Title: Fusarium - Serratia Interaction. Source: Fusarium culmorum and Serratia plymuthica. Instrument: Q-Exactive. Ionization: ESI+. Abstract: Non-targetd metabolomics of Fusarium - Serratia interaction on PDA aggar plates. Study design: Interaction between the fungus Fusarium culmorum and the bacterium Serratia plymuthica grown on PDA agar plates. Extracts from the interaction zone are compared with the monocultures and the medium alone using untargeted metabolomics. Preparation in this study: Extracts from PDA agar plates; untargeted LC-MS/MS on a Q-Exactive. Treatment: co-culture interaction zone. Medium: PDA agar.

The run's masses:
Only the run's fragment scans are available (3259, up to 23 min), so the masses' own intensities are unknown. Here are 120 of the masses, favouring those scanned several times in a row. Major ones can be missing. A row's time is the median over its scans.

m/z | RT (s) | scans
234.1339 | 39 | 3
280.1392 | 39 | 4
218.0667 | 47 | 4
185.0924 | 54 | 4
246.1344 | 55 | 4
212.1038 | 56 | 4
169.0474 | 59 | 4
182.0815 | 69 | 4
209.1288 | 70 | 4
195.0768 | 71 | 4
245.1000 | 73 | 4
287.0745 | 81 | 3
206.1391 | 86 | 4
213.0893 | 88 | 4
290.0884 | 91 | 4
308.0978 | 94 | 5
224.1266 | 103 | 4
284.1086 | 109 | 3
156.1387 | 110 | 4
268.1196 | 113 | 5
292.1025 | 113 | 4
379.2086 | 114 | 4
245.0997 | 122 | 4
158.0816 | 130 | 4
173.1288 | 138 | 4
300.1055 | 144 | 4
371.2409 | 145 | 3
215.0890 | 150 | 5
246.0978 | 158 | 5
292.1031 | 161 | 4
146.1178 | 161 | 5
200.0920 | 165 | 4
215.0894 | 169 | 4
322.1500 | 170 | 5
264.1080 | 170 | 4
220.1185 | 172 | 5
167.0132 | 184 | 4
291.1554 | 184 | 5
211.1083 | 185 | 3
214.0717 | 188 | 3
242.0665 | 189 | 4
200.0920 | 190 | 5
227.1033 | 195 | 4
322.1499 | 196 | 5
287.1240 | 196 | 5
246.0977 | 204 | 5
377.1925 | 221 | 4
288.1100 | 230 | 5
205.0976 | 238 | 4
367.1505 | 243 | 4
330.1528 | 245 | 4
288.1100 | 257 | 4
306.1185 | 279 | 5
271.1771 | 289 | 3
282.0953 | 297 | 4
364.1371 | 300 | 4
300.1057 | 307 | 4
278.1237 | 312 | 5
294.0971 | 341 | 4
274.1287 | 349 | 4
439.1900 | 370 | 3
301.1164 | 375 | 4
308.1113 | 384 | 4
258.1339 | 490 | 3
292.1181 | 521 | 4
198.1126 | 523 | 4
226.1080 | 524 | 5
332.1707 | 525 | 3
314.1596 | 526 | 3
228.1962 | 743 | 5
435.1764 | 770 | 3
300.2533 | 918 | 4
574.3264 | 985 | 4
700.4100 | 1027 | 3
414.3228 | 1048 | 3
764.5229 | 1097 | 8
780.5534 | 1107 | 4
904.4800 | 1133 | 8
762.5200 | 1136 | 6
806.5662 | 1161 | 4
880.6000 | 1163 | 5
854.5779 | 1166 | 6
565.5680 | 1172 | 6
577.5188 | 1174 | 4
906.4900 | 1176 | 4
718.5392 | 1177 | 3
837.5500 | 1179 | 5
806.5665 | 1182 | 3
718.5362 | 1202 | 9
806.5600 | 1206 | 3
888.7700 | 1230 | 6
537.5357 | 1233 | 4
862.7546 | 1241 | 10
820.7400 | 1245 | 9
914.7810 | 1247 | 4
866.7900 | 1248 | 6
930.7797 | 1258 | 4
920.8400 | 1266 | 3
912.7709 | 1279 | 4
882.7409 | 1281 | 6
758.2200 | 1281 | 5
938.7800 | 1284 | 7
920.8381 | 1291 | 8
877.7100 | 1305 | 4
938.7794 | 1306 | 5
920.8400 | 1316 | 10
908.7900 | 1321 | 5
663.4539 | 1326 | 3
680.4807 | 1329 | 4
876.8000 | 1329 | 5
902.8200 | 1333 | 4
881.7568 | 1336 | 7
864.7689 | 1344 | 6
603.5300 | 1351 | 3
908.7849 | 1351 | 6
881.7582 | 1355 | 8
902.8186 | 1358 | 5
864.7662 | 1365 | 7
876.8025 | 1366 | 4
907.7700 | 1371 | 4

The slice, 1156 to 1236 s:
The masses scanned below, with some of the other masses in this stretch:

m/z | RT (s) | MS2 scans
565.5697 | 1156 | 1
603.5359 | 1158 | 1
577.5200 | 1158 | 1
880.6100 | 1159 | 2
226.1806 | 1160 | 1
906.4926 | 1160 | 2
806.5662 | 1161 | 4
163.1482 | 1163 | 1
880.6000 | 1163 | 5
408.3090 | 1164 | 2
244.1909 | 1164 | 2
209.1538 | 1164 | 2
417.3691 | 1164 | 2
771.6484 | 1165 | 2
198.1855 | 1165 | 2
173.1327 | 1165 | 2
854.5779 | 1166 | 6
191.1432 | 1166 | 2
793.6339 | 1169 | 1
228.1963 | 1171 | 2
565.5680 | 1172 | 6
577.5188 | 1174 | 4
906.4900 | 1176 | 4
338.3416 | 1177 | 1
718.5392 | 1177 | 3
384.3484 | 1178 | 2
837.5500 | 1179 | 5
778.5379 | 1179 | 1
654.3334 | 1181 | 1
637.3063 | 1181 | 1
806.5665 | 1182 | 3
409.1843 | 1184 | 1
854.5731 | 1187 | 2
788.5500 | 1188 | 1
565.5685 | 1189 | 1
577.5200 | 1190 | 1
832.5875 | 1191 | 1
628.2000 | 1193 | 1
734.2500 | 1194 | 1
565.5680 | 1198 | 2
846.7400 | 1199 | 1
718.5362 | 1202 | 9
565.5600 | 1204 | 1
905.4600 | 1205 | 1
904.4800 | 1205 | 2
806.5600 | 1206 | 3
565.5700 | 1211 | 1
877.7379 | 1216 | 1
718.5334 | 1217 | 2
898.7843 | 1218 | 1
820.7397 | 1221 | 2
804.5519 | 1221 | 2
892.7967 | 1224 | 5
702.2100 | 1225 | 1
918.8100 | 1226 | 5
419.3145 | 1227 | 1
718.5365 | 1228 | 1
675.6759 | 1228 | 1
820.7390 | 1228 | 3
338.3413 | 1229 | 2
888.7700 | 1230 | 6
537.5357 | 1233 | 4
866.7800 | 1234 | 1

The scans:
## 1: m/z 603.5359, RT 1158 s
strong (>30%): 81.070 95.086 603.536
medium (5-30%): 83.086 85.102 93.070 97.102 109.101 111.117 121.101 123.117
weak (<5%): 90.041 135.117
Likely formula C39H72O5 ([M+H-H2O]+, ion C39H71O4+). Estimated probability 0.85.
Peak formulas, by exact mass:
81.070 = C6H9+
83.086 = C6H11+
85.102 = C6H13+
93.070 = C7H9+
95.086 = C7H11+
97.102 = C7H13+
109.101 = C8H13+
111.117 = C8H15+
121.101 = C9H13+
123.117 = C9H15+
135.117 = C10H15+
603.536 = C39H71O4+ (precursor)

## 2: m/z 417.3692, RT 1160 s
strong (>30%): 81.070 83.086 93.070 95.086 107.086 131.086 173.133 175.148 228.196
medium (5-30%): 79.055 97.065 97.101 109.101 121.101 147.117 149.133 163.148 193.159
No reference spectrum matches. Tentative formulas, best first: C23H49N2O4+ 0.46. Small ions: 173.133 C13H17+, 163.148 C12H19+, 149.133 C11H17+, 147.117 C11H15+, 131.086 C10H11+, 121.101 C9H13+, 109.101 C8H13+, 107.086 C8H11+, 97.101 C7H13+, 95.086 C7H11+, 93.070 C7H9+, 83.086 C6H11+, 81.070 C6H9+, 79.055 C6H7+.

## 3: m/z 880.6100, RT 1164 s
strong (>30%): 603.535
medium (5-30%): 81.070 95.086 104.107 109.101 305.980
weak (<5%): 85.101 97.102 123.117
Best ion formula, uncertain: C47H88NNaO10P+. This ion alone may not settle the call. Estimated probability 0.52.
Peak formulas, by exact mass:
81.070 = C6H9+
95.086 = C7H11+
97.102 = C7H13+
104.107 = C5H14NO+
109.101 = C8H13+

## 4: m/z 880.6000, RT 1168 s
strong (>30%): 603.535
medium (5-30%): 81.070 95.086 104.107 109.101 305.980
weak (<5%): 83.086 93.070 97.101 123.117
Best ion formula, uncertain: C47H88NNaO10P+. This ion alone may not settle the call. Estimated probability 0.52.
Peak formulas, by exact mass:
81.070 = C6H9+
93.070 = C7H9+
95.086 = C7H11+
97.101 = C7H13+
104.107 = C5H14NO+
109.101 = C8H13+

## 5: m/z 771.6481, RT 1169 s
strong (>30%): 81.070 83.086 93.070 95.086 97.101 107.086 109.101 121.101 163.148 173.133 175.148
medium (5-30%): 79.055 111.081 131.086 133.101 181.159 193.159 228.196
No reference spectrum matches. No formula scored well. Small ions: 173.133 C13H17+, 163.148 C12H19+, 133.101 C10H13+, 131.086 C10H11+, 121.101 C9H13+, 109.101 C8H13+, 107.086 C8H11+, 97.101 C7H13+, 95.086 C7H11+, 93.070 C7H9+, 83.086 C6H11+, 81.070 C6H9+, 79.055 C6H7+.

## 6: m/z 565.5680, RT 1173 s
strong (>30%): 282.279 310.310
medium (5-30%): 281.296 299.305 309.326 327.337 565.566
Tentatively N-[2-(hexadecanoylamino)ethyl]octadecanamide, CCCCCCCCCCCCCCCCCC(=O)NCCNC(=O)CCCCCCCCCCCCCCC or a related isomer (C36H72N2O2, [M+H]+). Estimated probability 0.51.
Peak formulas, by exact mass:
281.296 = C18H37N2+
282.279 = C18H36NO+
299.305 = C18H39N2O+
309.326 = C20H41N2+
310.310 = C20H40NO+
327.337 = C20H43N2O+
565.566 = C36H73N2O2+ (precursor)

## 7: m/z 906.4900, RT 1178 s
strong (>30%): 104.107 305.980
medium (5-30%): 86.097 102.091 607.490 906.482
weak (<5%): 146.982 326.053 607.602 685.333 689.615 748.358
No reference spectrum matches. No formula scored well. Small ions: 104.107 C5H14NO+, 86.097 C5H12N+. Commonly read as 104.107 (choline), though other structures fit.

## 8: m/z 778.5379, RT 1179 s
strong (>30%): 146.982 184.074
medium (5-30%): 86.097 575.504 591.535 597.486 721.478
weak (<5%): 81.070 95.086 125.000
Likely formula C44H76NO8P ([M+H]+, ion C44H77NO8P+). Estimated probability 0.88. Class: Glycerophospholipids.
Peak formulas, by exact mass:
81.070 = C6H9+
86.097 = C5H12N+
95.086 = C7H11+
184.074 = C5H15NO4P+
575.504 = C37H67O4+
591.535 = C38H71O4+ (loss of C6H6NO4P)
721.478 = C41H70O8P+ (loss of C3H7N)

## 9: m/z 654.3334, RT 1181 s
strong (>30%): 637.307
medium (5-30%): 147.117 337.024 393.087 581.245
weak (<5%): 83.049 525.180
[M+NH4]+ of C33H50O8P2; best candidate, uncertain: CC(C)(C)c1ccc(OP2(=O)OCC3(CO2)COP(=O)(Oc2ccc(C(C)(C)C)cc2C(C)(C)C)OC3)c(C(C)(C)C)c1. Estimated probability 0.61.
Possible structures for C33H50O8P2 [M+NH4]+ (probability):
CC(C)(C)c1ccc(OP2(=O)OCC3(CO2)COP(=O)(Oc2ccc(C(C)(C)C)cc2C(C)(C)C)OC3)c(C(C)(C)C)c1 61%
not listed 39%
Peak formulas, by exact mass:
83.049 = C5H7O+
147.117 = C11H15+
337.024 = C11H15O8P2+
393.087 = C15H23O8P2+
525.180 = C25H35O8P2+ (loss of C8H19N)
581.245 = C29H43O8P2+ (loss of C4H11N)
637.307 = C33H51O8P2+ (loss of NH3)

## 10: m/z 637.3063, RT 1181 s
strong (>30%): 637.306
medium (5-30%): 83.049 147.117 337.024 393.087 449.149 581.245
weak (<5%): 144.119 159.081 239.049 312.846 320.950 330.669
Elutes with scan 9, and the two masses fit one molecule, C33H50O8P2, as [M+NH4]+ there and [M+H]+ here. That would make the ion C33H51O8P2+.
Possible structures for C33H50O8P2 [M+H]+ (probability):
CC(C)(C)c1ccc(OP2(=O)OCC3(CO2)COP(=O)(Oc2ccc(C(C)(C)C)cc2C(C)(C)C)OC3)c(C(C)(C)C)c1 41%
not listed 59%
Peak formulas, by exact mass:
83.049 = C5H7O+
147.117 = C11H15+
159.081 = C11H11O+
337.024 = C11H15O8P2+
393.087 = C15H23O8P2+
449.149 = C19H31O8P2+ (loss of C14H20)
581.245 = C29H43O8P2+ (loss of C4H8)
637.306 = C33H51O8P2+ (precursor)

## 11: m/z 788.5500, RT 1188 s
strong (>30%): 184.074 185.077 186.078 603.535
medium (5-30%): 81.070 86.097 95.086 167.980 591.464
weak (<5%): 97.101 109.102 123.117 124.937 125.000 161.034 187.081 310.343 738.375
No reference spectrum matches. No formula scored well. Small ions: 95.086 C7H11+, 86.097 C5H12N+, 81.070 C6H9+.

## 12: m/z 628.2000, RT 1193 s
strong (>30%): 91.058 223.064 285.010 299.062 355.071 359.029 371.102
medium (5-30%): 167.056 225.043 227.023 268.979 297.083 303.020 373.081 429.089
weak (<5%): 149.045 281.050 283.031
Reads as siloxane background ion. Estimated probability 0.95.

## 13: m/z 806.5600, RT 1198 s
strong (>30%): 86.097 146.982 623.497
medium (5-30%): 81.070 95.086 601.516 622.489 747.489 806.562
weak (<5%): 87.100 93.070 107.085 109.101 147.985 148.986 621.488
Likely the lipid PC 36:4 (C44H80NO8P, [M+Na]+). What was isolated is the M+2 isotope of that ion. Estimated probability 0.71.

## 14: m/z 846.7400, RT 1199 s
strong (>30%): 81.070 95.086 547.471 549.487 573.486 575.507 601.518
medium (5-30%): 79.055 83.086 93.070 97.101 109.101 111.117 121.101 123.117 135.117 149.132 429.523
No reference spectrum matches. No formula scored well. Small ions: 149.132 C11H17+, 135.117 C10H15+, 123.117 C9H15+, 121.101 C9H13+, 111.117 C8H15+, 109.101 C8H13+, 97.101 C7H13+, 95.086 C7H11+, 93.070 C7H9+, 83.086 C6H11+, 81.070 C6H9+, 79.055 C6H7+.

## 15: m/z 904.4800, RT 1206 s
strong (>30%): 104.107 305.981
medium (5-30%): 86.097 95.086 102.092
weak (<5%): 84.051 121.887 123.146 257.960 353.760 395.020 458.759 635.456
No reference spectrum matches. No formula scored well. Small ions: 104.107 C5H14NO+, 95.086 C7H11+, 86.097 C5H12N+. Commonly read as 104.107 (choline), though other structures fit.

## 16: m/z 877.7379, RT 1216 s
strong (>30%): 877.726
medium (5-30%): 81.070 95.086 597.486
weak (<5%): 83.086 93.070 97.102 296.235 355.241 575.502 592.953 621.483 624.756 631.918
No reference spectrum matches. No formula scored well. Small ions: 97.102 C7H13+, 95.086 C7H11+, 93.070 C7H9+, 83.086 C6H11+, 81.070 C6H9+.

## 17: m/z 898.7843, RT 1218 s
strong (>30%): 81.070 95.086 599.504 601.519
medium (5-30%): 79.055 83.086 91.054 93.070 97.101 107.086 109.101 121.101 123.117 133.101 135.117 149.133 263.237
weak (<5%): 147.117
[M+NH4]+ of TG 54:5, C57H100O6 (rule-based lipid annotation).
Peak formulas, by exact mass:
79.055 = C6H7+
81.070 = C6H9+
83.086 = C6H11+
91.054 = C7H7+
93.070 = C7H9+
95.086 = C7H11+
97.101 = C7H13+
107.086 = C8H11+
109.101 = C8H13+
121.101 = C9H13+
123.117 = C9H15+
133.101 = C10H13+
135.117 = C10H15+
147.117 = C11H15+
149.133 = C11H17+
263.237 = C18H31O+
599.504 = C39H67O4+
601.519 = C39H69O4+

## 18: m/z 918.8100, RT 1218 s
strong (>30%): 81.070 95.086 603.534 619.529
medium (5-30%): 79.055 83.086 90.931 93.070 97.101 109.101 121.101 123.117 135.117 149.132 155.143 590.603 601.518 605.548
Best ion formula, uncertain: C57H108NO7+.
Peak formulas, by exact mass:
79.055 = C6H7+
81.070 = C6H9+
83.086 = C6H11+
93.070 = C7H9+
95.086 = C7H11+
97.101 = C7H13+
109.101 = C8H13+
121.101 = C9H13+
123.117 = C9H15+
135.117 = C10H15+
149.132 = C11H17+
155.143 = C10H19O+
601.518 = C39H69O4+
603.534 = C39H71O4+
605.548 = C39H73O4+
619.529 = C39H71O5+

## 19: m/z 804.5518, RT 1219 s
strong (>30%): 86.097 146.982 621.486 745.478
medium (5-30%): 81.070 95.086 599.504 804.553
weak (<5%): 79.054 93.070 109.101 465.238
A weak lead: PC 36:4, C44H80NO8P, [M+Na]+. Estimated probability 0.60.
Peak formulas, by exact mass:
81.070 = C6H9+
86.097 = C5H12N+
93.070 = C7H9+
95.086 = C7H11+
109.101 = C8H13+
146.982 = C2H5NaO4P+
745.478 = C41H71NaO8P+ (loss of C3H9N)
804.553 = C44H80NNaO8P+ (precursor)

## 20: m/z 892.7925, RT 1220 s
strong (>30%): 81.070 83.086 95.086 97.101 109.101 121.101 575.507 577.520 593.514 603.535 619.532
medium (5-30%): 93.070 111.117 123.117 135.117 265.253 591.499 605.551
Best ion formula, uncertain: C55H106NO7+.
Peak formulas, by exact mass:
81.070 = C6H9+
83.086 = C6H11+
93.070 = C7H9+
95.086 = C7H11+
97.101 = C7H13+
109.101 = C8H13+
111.117 = C8H15+
121.101 = C9H13+
123.117 = C9H15+
135.117 = C10H15+
265.253 = C18H33O+
575.507 = C37H67O4+
577.520 = C37H69O4+
591.499 = C37H67O5+
593.514 = C37H69O5+
603.535 = C39H71O4+
605.551 = C39H73O4+
619.532 = C39H71O5+

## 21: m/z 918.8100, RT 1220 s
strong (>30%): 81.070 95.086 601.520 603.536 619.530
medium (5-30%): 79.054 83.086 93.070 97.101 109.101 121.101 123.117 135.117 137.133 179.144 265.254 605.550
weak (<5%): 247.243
Best ion formula, uncertain: C57H108NO7+.
Peak formulas, by exact mass:
79.054 = C6H7+
81.070 = C6H9+
83.086 = C6H11+
93.070 = C7H9+
95.086 = C7H11+
97.101 = C7H13+
109.101 = C8H13+
121.101 = C9H13+
123.117 = C9H15+
135.117 = C10H15+
137.133 = C10H17+
179.144 = C12H19O+
247.243 = C18H31+
265.254 = C18H33O+
601.520 = C39H69O4+
603.536 = C39H71O4+
605.550 = C39H73O4+
619.530 = C39H71O5+

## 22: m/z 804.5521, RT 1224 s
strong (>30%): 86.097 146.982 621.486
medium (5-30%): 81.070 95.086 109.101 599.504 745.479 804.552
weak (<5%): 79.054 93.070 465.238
A weak lead: PC 36:4, C44H80NO8P, [M+Na]+. Estimated probability 0.59.
Peak formulas, by exact mass:
81.070 = C6H9+
86.097 = C5H12N+
95.086 = C7H11+
109.101 = C8H13+
146.982 = C2H5NaO4P+
745.479 = C41H71NaO8P+ (loss of C3H9N)
804.552 = C44H80NNaO8P+ (precursor)

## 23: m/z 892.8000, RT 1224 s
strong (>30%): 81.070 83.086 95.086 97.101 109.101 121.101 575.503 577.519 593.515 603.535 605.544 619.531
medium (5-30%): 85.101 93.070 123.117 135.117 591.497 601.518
Best ion formula, uncertain: C55H106NO7+.
Peak formulas, by exact mass:
81.070 = C6H9+
83.086 = C6H11+
85.101 = C6H13+
93.070 = C7H9+
95.086 = C7H11+
97.101 = C7H13+
109.101 = C8H13+
121.101 = C9H13+
123.117 = C9H15+
135.117 = C10H15+
575.503 = C37H67O4+
577.519 = C37H69O4+
591.497 = C37H67O5+
593.515 = C37H69O5+
603.535 = C39H71O4+
619.531 = C39H71O5+

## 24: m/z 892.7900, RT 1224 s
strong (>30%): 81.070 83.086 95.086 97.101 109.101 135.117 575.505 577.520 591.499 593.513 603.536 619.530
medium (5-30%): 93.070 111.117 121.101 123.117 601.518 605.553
Likely formula C55H102O7 ([M+NH4]+, ion C55H106NO7+). Estimated probability 0.92. Class: Glycerolipids.
Peak formulas, by exact mass:
81.070 = C6H9+
83.086 = C6H11+
93.070 = C7H9+
95.086 = C7H11+
97.101 = C7H13+
109.101 = C8H13+
111.117 = C8H15+
121.101 = C9H13+
123.117 = C9H15+
135.117 = C10H15+
575.505 = C37H67O4+
577.520 = C37H69O4+
591.499 = C37H67O5+
593.513 = C37H69O5+
603.536 = C39H71O4+
605.553 = C39H73O4+
619.530 = C39H71O5+

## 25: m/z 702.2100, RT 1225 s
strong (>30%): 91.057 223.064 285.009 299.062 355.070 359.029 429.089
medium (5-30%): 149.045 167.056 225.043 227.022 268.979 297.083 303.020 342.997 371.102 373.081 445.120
Reads as siloxane background ion. Estimated probability 0.95.

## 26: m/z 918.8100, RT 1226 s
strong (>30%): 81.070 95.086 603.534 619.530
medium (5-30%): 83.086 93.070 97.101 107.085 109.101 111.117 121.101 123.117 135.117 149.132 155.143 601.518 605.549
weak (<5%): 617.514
Best ion formula, uncertain: C57H108NO7+.
Peak formulas, by exact mass:
81.070 = C6H9+
83.086 = C6H11+
93.070 = C7H9+
95.086 = C7H11+
97.101 = C7H13+
107.085 = C8H11+
109.101 = C8H13+
111.117 = C8H15+
121.101 = C9H13+
123.117 = C9H15+
135.117 = C10H15+
149.132 = C11H17+
155.143 = C10H19O+
601.518 = C39H69O4+
603.534 = C39H71O4+
605.549 = C39H73O4+
617.514 = C39H69O5+
619.530 = C39H71O5+

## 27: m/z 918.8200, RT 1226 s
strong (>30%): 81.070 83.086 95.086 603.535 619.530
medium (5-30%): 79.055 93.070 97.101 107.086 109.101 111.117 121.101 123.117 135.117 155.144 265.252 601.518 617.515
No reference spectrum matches. No formula scored well. Small ions: 155.144 C10H19O+, 135.117 C10H15+, 123.117 C9H15+, 121.101 C9H13+, 111.117 C8H15+, 109.101 C8H13+, 107.086 C8H11+, 97.101 C7H13+, 95.086 C7H11+, 93.070 C7H9+, 83.086 C6H11+, 81.070 C6H9+, 79.055 C6H7+.

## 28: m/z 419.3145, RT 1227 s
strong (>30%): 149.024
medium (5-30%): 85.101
Tentatively Diisononyl phthalate, CC(C)CCCCCCOC(=O)c1ccccc1C(=O)OCCCCCCC(C)C or a related isomer (C26H42O4, [M+H]+). Estimated probability 0.62.
Possible structures for C26H42O4 [M+H]+ (probability):
Diisononyl phthalate, CC(C)CCCCCCOC(=O)c1ccccc1C(=O)OCCCCCCC(C)C 41%
not listed 59%
Peak formulas, by exact mass:
85.101 = C6H13+
149.024 = C8H5O3+

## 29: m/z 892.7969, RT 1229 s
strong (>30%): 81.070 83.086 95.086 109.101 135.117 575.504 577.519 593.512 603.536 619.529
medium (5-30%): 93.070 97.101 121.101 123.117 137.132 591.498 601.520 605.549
Best ion formula, uncertain: C55H106NO7+.
Peak formulas, by exact mass:
81.070 = C6H9+
83.086 = C6H11+
93.070 = C7H9+
95.086 = C7H11+
97.101 = C7H13+
109.101 = C8H13+
121.101 = C9H13+
123.117 = C9H15+
135.117 = C10H15+
137.132 = C10H17+
575.504 = C37H67O4+
577.519 = C37H69O4+
591.498 = C37H67O5+
593.512 = C37H69O5+
603.536 = C39H71O4+
605.549 = C39H73O4+
619.529 = C39H71O5+

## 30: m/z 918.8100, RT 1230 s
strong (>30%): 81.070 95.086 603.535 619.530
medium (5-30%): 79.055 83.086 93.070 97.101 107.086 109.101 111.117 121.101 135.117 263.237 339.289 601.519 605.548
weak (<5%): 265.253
Best ion formula, uncertain: C57H108NO7+.
Peak formulas, by exact mass:
79.055 = C6H7+
81.070 = C6H9+
83.086 = C6H11+
93.070 = C7H9+
95.086 = C7H11+
97.101 = C7H13+
107.086 = C8H11+
109.101 = C8H13+
111.117 = C8H15+
121.101 = C9H13+
135.117 = C10H15+
263.237 = C18H31O+
265.253 = C18H33O+
339.289 = C21H39O3+
601.519 = C39H69O4+
603.535 = C39H71O4+
605.548 = C39H73O4+
619.530 = C39H71O5+

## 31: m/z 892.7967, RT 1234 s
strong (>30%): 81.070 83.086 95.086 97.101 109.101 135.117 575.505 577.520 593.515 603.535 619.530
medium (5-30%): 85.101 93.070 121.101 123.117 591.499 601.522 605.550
Best ion formula, uncertain: C55H106NO7+.
Peak formulas, by exact mass:
81.070 = C6H9+
83.086 = C6H11+
85.101 = C6H13+
93.070 = C7H9+
95.086 = C7H11+
97.101 = C7H13+
109.101 = C8H13+
121.101 = C9H13+
123.117 = C9H15+
135.117 = C10H15+
575.505 = C37H67O4+
577.520 = C37H69O4+
591.499 = C37H67O5+
593.515 = C37H69O5+
603.535 = C39H71O4+
605.550 = C39H73O4+
619.530 = C39H71O5+

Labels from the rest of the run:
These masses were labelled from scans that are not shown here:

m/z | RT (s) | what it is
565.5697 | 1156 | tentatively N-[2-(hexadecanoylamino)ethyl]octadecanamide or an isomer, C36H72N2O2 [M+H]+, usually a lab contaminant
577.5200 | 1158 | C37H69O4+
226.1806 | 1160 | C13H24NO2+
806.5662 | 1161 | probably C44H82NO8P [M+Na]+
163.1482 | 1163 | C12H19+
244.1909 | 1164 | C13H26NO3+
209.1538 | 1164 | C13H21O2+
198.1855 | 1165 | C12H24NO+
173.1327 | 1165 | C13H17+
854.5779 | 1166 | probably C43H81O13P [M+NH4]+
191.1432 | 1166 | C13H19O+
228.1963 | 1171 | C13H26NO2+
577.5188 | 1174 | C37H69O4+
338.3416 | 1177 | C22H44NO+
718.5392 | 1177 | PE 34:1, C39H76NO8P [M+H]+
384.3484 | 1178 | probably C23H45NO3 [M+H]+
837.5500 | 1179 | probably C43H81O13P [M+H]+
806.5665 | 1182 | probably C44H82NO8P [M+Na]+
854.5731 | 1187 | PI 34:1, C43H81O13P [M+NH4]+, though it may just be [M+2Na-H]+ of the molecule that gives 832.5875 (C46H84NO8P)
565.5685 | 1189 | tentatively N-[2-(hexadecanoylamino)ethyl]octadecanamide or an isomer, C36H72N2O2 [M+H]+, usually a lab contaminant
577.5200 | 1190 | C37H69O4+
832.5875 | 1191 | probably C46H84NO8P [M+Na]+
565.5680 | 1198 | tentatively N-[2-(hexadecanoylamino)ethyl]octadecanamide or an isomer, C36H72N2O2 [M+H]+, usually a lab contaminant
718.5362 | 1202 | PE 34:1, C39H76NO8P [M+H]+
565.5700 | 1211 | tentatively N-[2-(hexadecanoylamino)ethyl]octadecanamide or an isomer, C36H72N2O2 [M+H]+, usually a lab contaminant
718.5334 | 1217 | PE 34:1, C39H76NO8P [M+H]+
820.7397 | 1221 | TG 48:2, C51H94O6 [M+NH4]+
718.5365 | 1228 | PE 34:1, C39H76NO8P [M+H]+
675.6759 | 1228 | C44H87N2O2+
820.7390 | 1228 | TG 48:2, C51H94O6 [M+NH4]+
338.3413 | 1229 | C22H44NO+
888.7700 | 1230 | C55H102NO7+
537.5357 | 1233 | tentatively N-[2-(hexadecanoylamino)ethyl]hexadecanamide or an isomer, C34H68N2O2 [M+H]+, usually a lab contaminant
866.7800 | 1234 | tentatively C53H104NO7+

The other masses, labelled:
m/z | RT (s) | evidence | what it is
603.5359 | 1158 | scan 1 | probably C39H72O5 [M+H-H2O]+
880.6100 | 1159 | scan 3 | tentatively C47H88NNaO10P+
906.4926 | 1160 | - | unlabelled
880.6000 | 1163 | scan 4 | tentatively C47H88NNaO10P+
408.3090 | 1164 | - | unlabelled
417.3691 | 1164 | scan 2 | unlabelled
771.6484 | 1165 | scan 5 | unlabelled
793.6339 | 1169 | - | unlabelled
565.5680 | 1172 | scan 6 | tentatively N-[2-(hexadecanoylamino)ethyl]octadecanamide or an isomer, C36H72N2O2 [M+H]+, usually a lab contaminant
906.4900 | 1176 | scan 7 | unlabelled
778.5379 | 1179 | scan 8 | probably C44H76NO8P [M+H]+
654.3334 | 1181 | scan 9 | tentatively CC(C)(C)c1ccc(OP2(=O)OCC3(CO2)COP(=O)(Oc2ccc(C(C)(C)C)cc2C(C)(C)C)OC3)c(C(C)(C)C)c1, C33H50O8P2 [M+NH4]+, usually a lab contaminant
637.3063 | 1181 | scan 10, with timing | probably [M+H]+ of the molecule that gives 654.3334 (C33H50O8P2), usually a lab contaminant
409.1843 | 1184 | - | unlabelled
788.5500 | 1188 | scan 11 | unlabelled
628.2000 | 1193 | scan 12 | probably a siloxane background ion
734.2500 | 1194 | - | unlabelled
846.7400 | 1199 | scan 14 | unlabelled
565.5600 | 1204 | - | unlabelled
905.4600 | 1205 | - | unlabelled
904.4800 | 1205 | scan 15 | unlabelled
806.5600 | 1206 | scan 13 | perhaps an isotope peak of C44H80NNaO8P+
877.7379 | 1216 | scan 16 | unlabelled
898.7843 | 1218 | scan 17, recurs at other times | TG 54:5, C57H100O6 [M+NH4]+ (perhaps background, or a peak's tail)
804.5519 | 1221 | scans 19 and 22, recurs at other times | tentatively PC 36:4, C44H80NO8P [M+Na]+ (perhaps background, or a peak's tail)
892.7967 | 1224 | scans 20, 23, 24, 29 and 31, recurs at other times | probably C55H102O7 [M+NH4]+ (perhaps background, or a peak's tail)
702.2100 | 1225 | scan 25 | probably a siloxane background ion
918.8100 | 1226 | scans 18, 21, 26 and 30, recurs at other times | tentatively C57H108NO7+ (perhaps background, or a peak's tail)
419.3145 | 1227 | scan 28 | tentatively Diisononyl phthalate or an isomer, C26H42O4 [M+H]+, usually a lab contaminant

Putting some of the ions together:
- At 1181 s, 2 masses probably come from one molecule, tentatively CC(C)(C)c1ccc(OP2(=O)OCC3(CO2)COP(=O)(Oc2ccc(C(C)(C)C)cc2C(C)(C)C)OC3)c(C(C)(C)C)c1 (C33H50O8P2), usually a lab contaminant: 654.3334 [M+NH4]+ and 637.3063 [M+H]+.